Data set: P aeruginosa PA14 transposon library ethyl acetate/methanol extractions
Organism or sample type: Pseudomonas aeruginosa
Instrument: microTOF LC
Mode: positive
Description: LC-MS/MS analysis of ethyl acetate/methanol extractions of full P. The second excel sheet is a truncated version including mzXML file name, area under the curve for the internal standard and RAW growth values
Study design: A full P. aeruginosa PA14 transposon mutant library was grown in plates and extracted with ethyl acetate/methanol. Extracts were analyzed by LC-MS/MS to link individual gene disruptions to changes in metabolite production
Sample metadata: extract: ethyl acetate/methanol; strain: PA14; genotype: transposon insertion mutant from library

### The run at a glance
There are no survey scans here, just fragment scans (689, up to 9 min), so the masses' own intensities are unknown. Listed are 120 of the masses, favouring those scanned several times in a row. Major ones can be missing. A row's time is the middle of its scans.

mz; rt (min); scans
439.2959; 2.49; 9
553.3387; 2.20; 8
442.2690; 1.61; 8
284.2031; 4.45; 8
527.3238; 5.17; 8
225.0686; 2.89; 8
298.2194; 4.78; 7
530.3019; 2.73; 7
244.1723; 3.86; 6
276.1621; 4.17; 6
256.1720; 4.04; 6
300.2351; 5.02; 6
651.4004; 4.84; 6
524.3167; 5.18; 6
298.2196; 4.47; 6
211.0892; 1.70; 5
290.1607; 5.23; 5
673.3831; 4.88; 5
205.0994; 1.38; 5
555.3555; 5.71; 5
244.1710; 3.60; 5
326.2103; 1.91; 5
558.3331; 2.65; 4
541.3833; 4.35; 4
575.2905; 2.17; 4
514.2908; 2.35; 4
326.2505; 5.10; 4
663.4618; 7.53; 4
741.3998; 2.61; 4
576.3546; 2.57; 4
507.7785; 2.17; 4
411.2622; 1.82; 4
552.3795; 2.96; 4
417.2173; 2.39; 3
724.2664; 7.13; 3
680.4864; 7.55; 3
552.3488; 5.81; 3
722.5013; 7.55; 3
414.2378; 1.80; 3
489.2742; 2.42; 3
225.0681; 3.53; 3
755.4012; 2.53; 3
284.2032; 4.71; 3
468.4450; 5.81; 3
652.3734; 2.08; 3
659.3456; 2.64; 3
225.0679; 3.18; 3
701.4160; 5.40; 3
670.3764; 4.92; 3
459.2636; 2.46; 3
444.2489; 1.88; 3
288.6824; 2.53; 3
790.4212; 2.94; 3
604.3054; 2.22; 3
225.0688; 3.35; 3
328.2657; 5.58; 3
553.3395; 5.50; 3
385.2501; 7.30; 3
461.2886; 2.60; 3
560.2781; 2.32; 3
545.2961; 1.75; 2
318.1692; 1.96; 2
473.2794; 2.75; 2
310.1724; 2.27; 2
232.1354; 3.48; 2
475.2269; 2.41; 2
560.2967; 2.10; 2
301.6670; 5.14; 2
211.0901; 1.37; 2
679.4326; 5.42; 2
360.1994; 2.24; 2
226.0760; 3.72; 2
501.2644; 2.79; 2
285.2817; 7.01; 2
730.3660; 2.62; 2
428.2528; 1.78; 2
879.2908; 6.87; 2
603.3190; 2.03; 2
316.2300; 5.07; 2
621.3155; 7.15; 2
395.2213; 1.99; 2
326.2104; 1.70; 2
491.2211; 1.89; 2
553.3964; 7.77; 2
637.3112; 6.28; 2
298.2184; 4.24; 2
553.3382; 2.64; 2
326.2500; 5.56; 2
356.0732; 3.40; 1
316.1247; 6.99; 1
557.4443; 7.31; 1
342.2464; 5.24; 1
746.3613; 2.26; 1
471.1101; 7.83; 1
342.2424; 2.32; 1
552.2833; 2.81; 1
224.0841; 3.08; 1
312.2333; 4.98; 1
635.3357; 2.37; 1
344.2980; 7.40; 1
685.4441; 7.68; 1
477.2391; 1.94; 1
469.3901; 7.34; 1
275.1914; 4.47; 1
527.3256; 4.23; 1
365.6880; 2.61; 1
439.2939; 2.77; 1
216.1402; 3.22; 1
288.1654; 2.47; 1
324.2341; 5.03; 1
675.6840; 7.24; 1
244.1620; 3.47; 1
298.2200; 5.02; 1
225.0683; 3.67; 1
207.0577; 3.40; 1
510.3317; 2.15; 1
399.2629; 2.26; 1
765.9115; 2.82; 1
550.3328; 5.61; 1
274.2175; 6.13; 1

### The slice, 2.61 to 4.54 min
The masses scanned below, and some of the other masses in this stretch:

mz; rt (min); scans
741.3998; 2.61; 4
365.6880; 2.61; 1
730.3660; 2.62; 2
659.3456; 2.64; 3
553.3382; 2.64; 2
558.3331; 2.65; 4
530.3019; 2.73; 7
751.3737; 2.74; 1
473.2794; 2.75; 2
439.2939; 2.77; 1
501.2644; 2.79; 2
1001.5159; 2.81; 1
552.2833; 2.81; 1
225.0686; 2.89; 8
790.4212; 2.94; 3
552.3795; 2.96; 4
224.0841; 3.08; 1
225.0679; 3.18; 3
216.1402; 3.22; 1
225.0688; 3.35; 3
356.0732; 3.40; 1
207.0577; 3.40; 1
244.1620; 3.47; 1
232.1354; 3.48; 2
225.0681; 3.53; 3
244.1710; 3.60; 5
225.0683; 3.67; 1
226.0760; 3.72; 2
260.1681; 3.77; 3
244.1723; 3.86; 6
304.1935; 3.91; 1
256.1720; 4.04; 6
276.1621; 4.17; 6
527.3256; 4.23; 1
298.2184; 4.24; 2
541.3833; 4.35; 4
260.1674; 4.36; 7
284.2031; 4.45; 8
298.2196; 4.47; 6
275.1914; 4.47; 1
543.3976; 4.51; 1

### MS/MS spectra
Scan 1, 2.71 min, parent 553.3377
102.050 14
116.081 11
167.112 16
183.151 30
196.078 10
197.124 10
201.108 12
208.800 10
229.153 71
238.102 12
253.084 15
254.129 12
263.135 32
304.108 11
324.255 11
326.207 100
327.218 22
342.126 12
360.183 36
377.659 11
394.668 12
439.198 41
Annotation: Tentatively CCC(C)C(NC(=O)C(N)CC(N)=O)C(=O)N1CCCC1C(=O)N1CCCC1C(=O)NC(CC(C)C)C(=O)O or a related isomer (C26H44N6O7, [M+H]+). A better scan would help confirm this.
Possible structures for C26H44N6O7 [M+H]+ (probability):
  CCC(C)C(NC(=O)C(N)CC(N)=O)C(=O)N1CCCC1C(=O)N1CCCC1C(=O)NC(CC(C)C)C(=O)O (28%)
  CCC(C)C(NC(=O)C1CCCN1C(=O)C1CCCN1C(=O)C(NC(=O)C(N)CC(N)=O)C(C)CC)C(=O)O (in silico) (8%)
  none of these (64%)
Peak formulas, by exact mass:
  439.198 C18H27N6O7+
  342.126 C14H20N3O7+
  324.255 C19H34NO3+
  304.108 C18H14N3O2+
  263.135 C9H19N4O5+
  254.129 C15H16N3O+
  238.102 C7H16N3O6+
  229.153 C11H21N2O3+
  201.108 C6H13N6O2+
  197.124 C5H17N4O4+
  196.078 C13H10NO+
  183.151 C10H19N2O+
  167.112 C4H15N4O3+
  116.081 C4H10N3O+

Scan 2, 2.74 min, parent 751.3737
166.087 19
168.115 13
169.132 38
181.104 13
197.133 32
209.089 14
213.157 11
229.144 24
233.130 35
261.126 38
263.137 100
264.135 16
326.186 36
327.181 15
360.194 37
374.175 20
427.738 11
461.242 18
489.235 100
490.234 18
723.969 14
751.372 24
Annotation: Tentatively CC(C)C(NC(=O)C1CCCN1C(=O)C(N)Cc1ccc(O)cc1)C(=O)NC(CCC(=O)O)C(=O)N1CCCC1C(=O)NC(Cc1ccccc1)C(=O)O or a related isomer (C38H50N6O10, [M+H]+). A better scan would help confirm this.
Peak formulas, by exact mass:
  751.372 C38H51N6O10+ precursor
  264.135 C13H18N3O3+
  209.089 C5H13N4O5+
  197.133 C15H17+
  166.087 C9H12NO2+

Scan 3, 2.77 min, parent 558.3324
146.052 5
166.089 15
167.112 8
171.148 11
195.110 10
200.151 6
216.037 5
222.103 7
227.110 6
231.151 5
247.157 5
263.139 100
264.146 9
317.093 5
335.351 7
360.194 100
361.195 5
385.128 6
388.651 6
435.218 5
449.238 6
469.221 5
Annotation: Tentatively CC(C)C(N)C(=O)NC(C(=O)N1CCCC1C(=O)N1CCCC1C(=O)NC(Cc1ccccc1)C(=O)O)C(C)C or a related isomer (C29H43N5O6, [M+H]+). A better scan would help confirm this.
Peak formulas, by exact mass:
  360.194 C19H26N3O4+
  263.139 C14H19N2O3+
  231.151 C14H19N2O+
  222.103 C14H12N3+
  216.037 C5H6N5O5+
  200.151 C8H18N5O+
  171.148 C9H19N2O+
  167.112 C4H15N4O3+

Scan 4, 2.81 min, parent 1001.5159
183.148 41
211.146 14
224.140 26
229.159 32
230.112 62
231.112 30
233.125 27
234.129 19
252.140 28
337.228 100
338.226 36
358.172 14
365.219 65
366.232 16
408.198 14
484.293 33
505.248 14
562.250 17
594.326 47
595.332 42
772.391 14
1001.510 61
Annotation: Ion C50H69N10O12+, likely [M+H]+ of C50H68N10O12; structure open. A better scan would help confirm this.
Possible structures for C50H68N10O12 [M+H]+ (probability):
  CCC(C)C(NC(=O)C1CCCN1C(=O)CNC(=O)C1CCCN1C(=O)C(Cc1ccccc1)NC(=O)C1CCCN1C(=O)C(N)Cc1ccc(O)cc1)C(=O)N1CCCC1C(=O)NC(CC(N)=O)C(=O)O (39%)
  none of these (61%)
Peak formulas, by exact mass:
  1001.510 C50H69N10O12+ precursor
  229.159 C16H21O+
  224.140 C11H18N3O2+
  183.148 C10H19N2O+

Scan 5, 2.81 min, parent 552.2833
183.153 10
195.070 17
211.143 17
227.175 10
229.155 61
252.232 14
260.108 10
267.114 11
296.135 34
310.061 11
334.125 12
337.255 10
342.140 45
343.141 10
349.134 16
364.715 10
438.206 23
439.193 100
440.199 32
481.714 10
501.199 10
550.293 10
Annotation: Ion C27H39N5NaO6+, likely [M+Na]+ of C27H39N5O6; structure open. A better scan would help confirm this.
Possible structures for C27H39N5O6 [M+Na]+ (probability):
  CC(C)CC(NC(=O)C1CCCN1C(=O)C(Cc1ccccc1)NC(=O)C1CCCN1C(=O)CN)C(=O)O (4%)
  CCC(C)C(NC(=O)C1CCCN1C(=O)C(Cc1ccccc1)NC(=O)C1CCCN1C(=O)CN)C(=O)O (4%)
  CCC(C)C(NC(=O)C1CCCN1C(=O)C(Cc1ccccc1)NC(=O)CNC(=O)C1CCCN1)C(=O)O (in silico) (4%)
  none of these (88%)
Peak formulas, by exact mass:
  349.134 C15H22N2NaO6+
  195.070 C4H11N4O5+

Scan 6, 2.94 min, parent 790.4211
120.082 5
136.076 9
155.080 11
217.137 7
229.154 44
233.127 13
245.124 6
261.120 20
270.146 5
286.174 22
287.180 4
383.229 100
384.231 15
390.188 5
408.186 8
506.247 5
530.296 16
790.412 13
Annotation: Likely CCC(C)C(NC(=O)C1CCCN1C(=O)CNC(=O)C1CCCN1C(=O)C(Cc1ccccc1)NC(=O)C1CCCN1C(=O)C(N)Cc1ccc(O)cc1)C(=O)O or a close isomer (C41H55N7O9, [M+H]+).
Peak formulas, by exact mass:
  790.412 C41H56N7O9+ precursor
  261.120 C9H17N4O5+
  245.124 C9H17N4O4+
  229.154 C11H21N2O3+
  136.076 C8H10NO+
  120.082 C8H10N+

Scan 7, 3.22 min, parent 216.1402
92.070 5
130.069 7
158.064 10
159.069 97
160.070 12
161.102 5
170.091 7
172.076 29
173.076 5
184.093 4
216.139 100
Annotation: Tentatively 4-pentyl-1H-quinolin-2-one, CCCCCc1cc(=O)[nH]c2ccccc12 or a related isomer (C14H17NO, [M+H]+). A better scan would help confirm this.
Peak formulas, by exact mass:
  216.139 C14H18NO+ precursor
  172.076 C11H10NO+ (C3H8 lost)

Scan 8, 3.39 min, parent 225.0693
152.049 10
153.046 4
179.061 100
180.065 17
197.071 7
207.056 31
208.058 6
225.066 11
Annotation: [M+H]+ of C13H8N2O2: phenazine-1-carboxylic acid, O=C(O)c1cccc2nc3ccccc3nc12.
Possible structures for C13H8N2O2 [M+H]+ (probability):
  phenazine-1-carboxylic acid, O=C(O)c1cccc2nc3ccccc3nc12 (96%)
  none of these (4%)
Peak formulas, by exact mass:
  225.066 C13H9N2O2+ precursor
  207.056 C13H7N2O+ (H2O lost)
  197.071 C12H9N2O+ (CO lost)
  179.061 C12H7N2+ (CH2O2 lost)
  152.049 C11H6N+ (C2H3NO2 lost)

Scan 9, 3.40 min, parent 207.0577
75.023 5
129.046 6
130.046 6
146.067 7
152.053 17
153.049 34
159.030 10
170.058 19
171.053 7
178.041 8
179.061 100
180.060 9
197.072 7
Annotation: Comes out with scan 8, and together they fit one molecule, C13H8N2O2, as [M+H]+ there and [M+H-H2O]+ here. The ion is then C13H7N2O+.
Peak formulas, by exact mass:
  179.061 C12H7N2+ (CO lost)

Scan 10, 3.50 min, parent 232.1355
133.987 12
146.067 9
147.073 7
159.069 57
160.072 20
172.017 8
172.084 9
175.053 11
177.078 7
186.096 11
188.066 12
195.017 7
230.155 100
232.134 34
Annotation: Best ion formula, uncertain: C14H18NO2+. A better scan would help confirm this. Much of the strong signal is not assigned to this ion.

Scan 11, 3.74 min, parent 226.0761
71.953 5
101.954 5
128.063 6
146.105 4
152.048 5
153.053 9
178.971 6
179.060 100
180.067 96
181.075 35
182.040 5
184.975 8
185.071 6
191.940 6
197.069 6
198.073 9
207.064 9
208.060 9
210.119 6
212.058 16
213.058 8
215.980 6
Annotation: Reads as calcium adduct ion (CaC6H18O6+). A better scan would help confirm this.

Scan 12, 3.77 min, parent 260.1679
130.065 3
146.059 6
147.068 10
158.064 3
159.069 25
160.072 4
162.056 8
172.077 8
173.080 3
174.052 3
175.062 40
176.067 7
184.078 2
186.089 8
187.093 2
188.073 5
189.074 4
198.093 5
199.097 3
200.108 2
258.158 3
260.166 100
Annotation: Reads as calcium adduct ion (CaC15H26N+).

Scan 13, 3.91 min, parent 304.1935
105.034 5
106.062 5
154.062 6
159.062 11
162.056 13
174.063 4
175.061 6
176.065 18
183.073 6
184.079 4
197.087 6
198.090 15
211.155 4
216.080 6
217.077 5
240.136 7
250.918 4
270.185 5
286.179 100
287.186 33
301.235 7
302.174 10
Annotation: Best ion formula, uncertain: C18H26NO3+.
Peak formulas, by exact mass:
  286.179 C18H24NO2+ (H2O lost)
  240.136 C16H18NO+
  162.056 C9H8NO2+
  105.034 C7H5O+

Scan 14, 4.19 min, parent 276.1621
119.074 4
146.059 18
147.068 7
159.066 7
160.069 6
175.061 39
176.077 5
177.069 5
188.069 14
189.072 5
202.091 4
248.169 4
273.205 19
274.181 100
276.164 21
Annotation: Ion C16H22NO3+, likely [M+H]+ of C16H21NO3; structure open. Much of the strong signal is not assigned to this ion.

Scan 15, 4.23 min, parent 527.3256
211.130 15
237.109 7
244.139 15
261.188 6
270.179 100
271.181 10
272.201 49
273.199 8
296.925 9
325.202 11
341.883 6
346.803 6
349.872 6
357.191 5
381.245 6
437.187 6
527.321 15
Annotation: Tentatively Rha-C10-C10, CCCCCCCC(CC(=O)O)OC(=O)CC(CCCCCCC)OC1OC(C)C(O)C(O)C1O or a related isomer (C26H48O9, [M+Na]+). A better scan would help confirm this.
Peak formulas, by exact mass:
  527.321 C26H48NaO9+ precursor
  381.245 C18H37O8+
  237.109 C11H18NaO4+
  211.130 C10H20NaO3+

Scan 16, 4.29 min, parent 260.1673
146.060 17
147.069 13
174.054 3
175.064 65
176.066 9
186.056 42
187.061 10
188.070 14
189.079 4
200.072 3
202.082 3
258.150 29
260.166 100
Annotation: Tentatively 2-heptyl-3-hydroxy-4(1H)-Quinolone, CCCCCCCc1nc2ccccc2c(O)c1O (C16H21NO2, [M+H]+).
Possible structures for C16H21NO2 [M+H]+ (probability):
  2-heptyl-3-hydroxy-4(1H)-Quinolone, CCCCCCCc1nc2ccccc2c(O)c1O (51%)
  none of these (49%)
Peak formulas, by exact mass:
  260.166 C16H22NO2+ precursor
  188.070 C11H10NO2+ (C5H12 lost)
  174.054 C10H8NO2+ (C6H14 lost)
  146.060 C9H8NO+

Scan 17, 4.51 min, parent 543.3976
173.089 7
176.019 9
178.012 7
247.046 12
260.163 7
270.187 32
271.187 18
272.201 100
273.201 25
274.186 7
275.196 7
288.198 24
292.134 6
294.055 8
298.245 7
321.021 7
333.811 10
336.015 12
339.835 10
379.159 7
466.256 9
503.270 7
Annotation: Best ion formula, uncertain: C36H51N2O2+. A better scan would help confirm this.
Peak formulas, by exact mass:
  292.134 C19H18NO2+
  288.198 C18H26NO2+
  272.201 C18H26NO+
  270.187 C18H24NO+
  260.163 C16H22NO2+

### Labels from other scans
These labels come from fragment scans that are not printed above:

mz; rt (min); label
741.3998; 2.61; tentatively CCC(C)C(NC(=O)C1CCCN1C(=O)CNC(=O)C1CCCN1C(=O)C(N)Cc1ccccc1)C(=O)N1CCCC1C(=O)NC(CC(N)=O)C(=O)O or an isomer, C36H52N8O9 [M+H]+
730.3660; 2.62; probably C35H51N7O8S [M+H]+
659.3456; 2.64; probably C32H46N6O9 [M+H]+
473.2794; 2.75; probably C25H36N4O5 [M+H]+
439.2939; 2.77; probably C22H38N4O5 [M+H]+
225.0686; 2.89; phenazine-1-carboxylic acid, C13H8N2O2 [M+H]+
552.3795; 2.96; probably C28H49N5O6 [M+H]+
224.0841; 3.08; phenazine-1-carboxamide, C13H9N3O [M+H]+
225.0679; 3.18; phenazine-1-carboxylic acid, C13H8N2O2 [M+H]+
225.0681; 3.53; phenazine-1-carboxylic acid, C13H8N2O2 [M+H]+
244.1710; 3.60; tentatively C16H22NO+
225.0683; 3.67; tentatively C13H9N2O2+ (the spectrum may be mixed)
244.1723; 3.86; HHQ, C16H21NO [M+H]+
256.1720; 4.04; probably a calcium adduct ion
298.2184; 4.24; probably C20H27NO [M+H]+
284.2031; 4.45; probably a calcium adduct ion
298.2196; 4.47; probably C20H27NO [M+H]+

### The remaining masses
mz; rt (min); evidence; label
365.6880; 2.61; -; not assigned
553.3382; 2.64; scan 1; tentatively CCC(C)C(NC(=O)C(N)CC(N)=O)C(=O)N1CCCC1C(=O)N1CCCC1C(=O)NC(CC(C)C)C(=O)O or an isomer, C26H44N6O7 [M+H]+
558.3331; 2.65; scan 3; tentatively CC(C)C(N)C(=O)NC(C(=O)N1CCCC1C(=O)N1CCCC1C(=O)NC(Cc1ccccc1)C(=O)O)C(C)C or an isomer, C29H43N5O6 [M+H]+
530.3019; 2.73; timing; probably [M+H]+ of the molecule that gives 552.2833 (C27H39N5O6)
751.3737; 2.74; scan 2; tentatively CC(C)C(NC(=O)C1CCCN1C(=O)C(N)Cc1ccc(O)cc1)C(=O)NC(CCC(=O)O)C(=O)N1CCCC1C(=O)NC(Cc1ccccc1)C(=O)O or an isomer, C38H50N6O10 [M+H]+
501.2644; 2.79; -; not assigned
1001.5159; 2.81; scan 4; probably C50H68N10O12 [M+H]+
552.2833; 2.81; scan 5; probably C27H39N5O6 [M+Na]+
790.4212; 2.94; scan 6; likely CCC(C)C(NC(=O)C1CCCN1C(=O)CNC(=O)C1CCCN1C(=O)C(Cc1ccccc1)NC(=O)C1CCCN1C(=O)C(N)Cc1ccc(O)cc1)C(=O)O or an isomer, C41H55N7O9 [M+H]+
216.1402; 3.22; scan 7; tentatively 4-pentyl-1H-quinolin-2-one or an isomer, C14H17NO [M+H]+
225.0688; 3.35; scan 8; phenazine-1-carboxylic acid, C13H8N2O2 [M+H]+
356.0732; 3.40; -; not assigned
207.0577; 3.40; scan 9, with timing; probably [M+H-H2O]+ of the molecule that gives 225.0688 (phenazine-1-carboxylic acid)
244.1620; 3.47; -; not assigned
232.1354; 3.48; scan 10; tentatively C14H18NO2+ (the spectrum may be mixed)
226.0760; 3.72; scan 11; probably a calcium adduct ion
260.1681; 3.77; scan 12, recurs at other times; probably a calcium adduct ion (perhaps background, or a peak's tail)
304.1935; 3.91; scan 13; tentatively C18H26NO3+
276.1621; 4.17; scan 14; probably C16H21NO3 [M+H]+ (the spectrum may be mixed)
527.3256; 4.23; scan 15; tentatively Rha-C10-C10 or an isomer, C26H48O9 [M+Na]+
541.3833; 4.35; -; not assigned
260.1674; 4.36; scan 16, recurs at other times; tentatively 2-heptyl-3-hydroxy-4(1H)-Quinolone, C16H21NO2 [M+H]+ (perhaps background, or a peak's tail)
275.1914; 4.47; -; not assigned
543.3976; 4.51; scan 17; tentatively C36H51N2O2+

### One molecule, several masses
- At 2.81 min, 2 masses probably come from one molecule, C27H39N5O6: 552.2833 [M+Na]+ and 530.3019 [M+H]+.
- At 3.35 min, 2 masses probably come from one molecule, phenazine-1-carboxylic acid (C13H8N2O2): 225.0688 [M+H]+ and 207.0577 [M+H-H2O]+.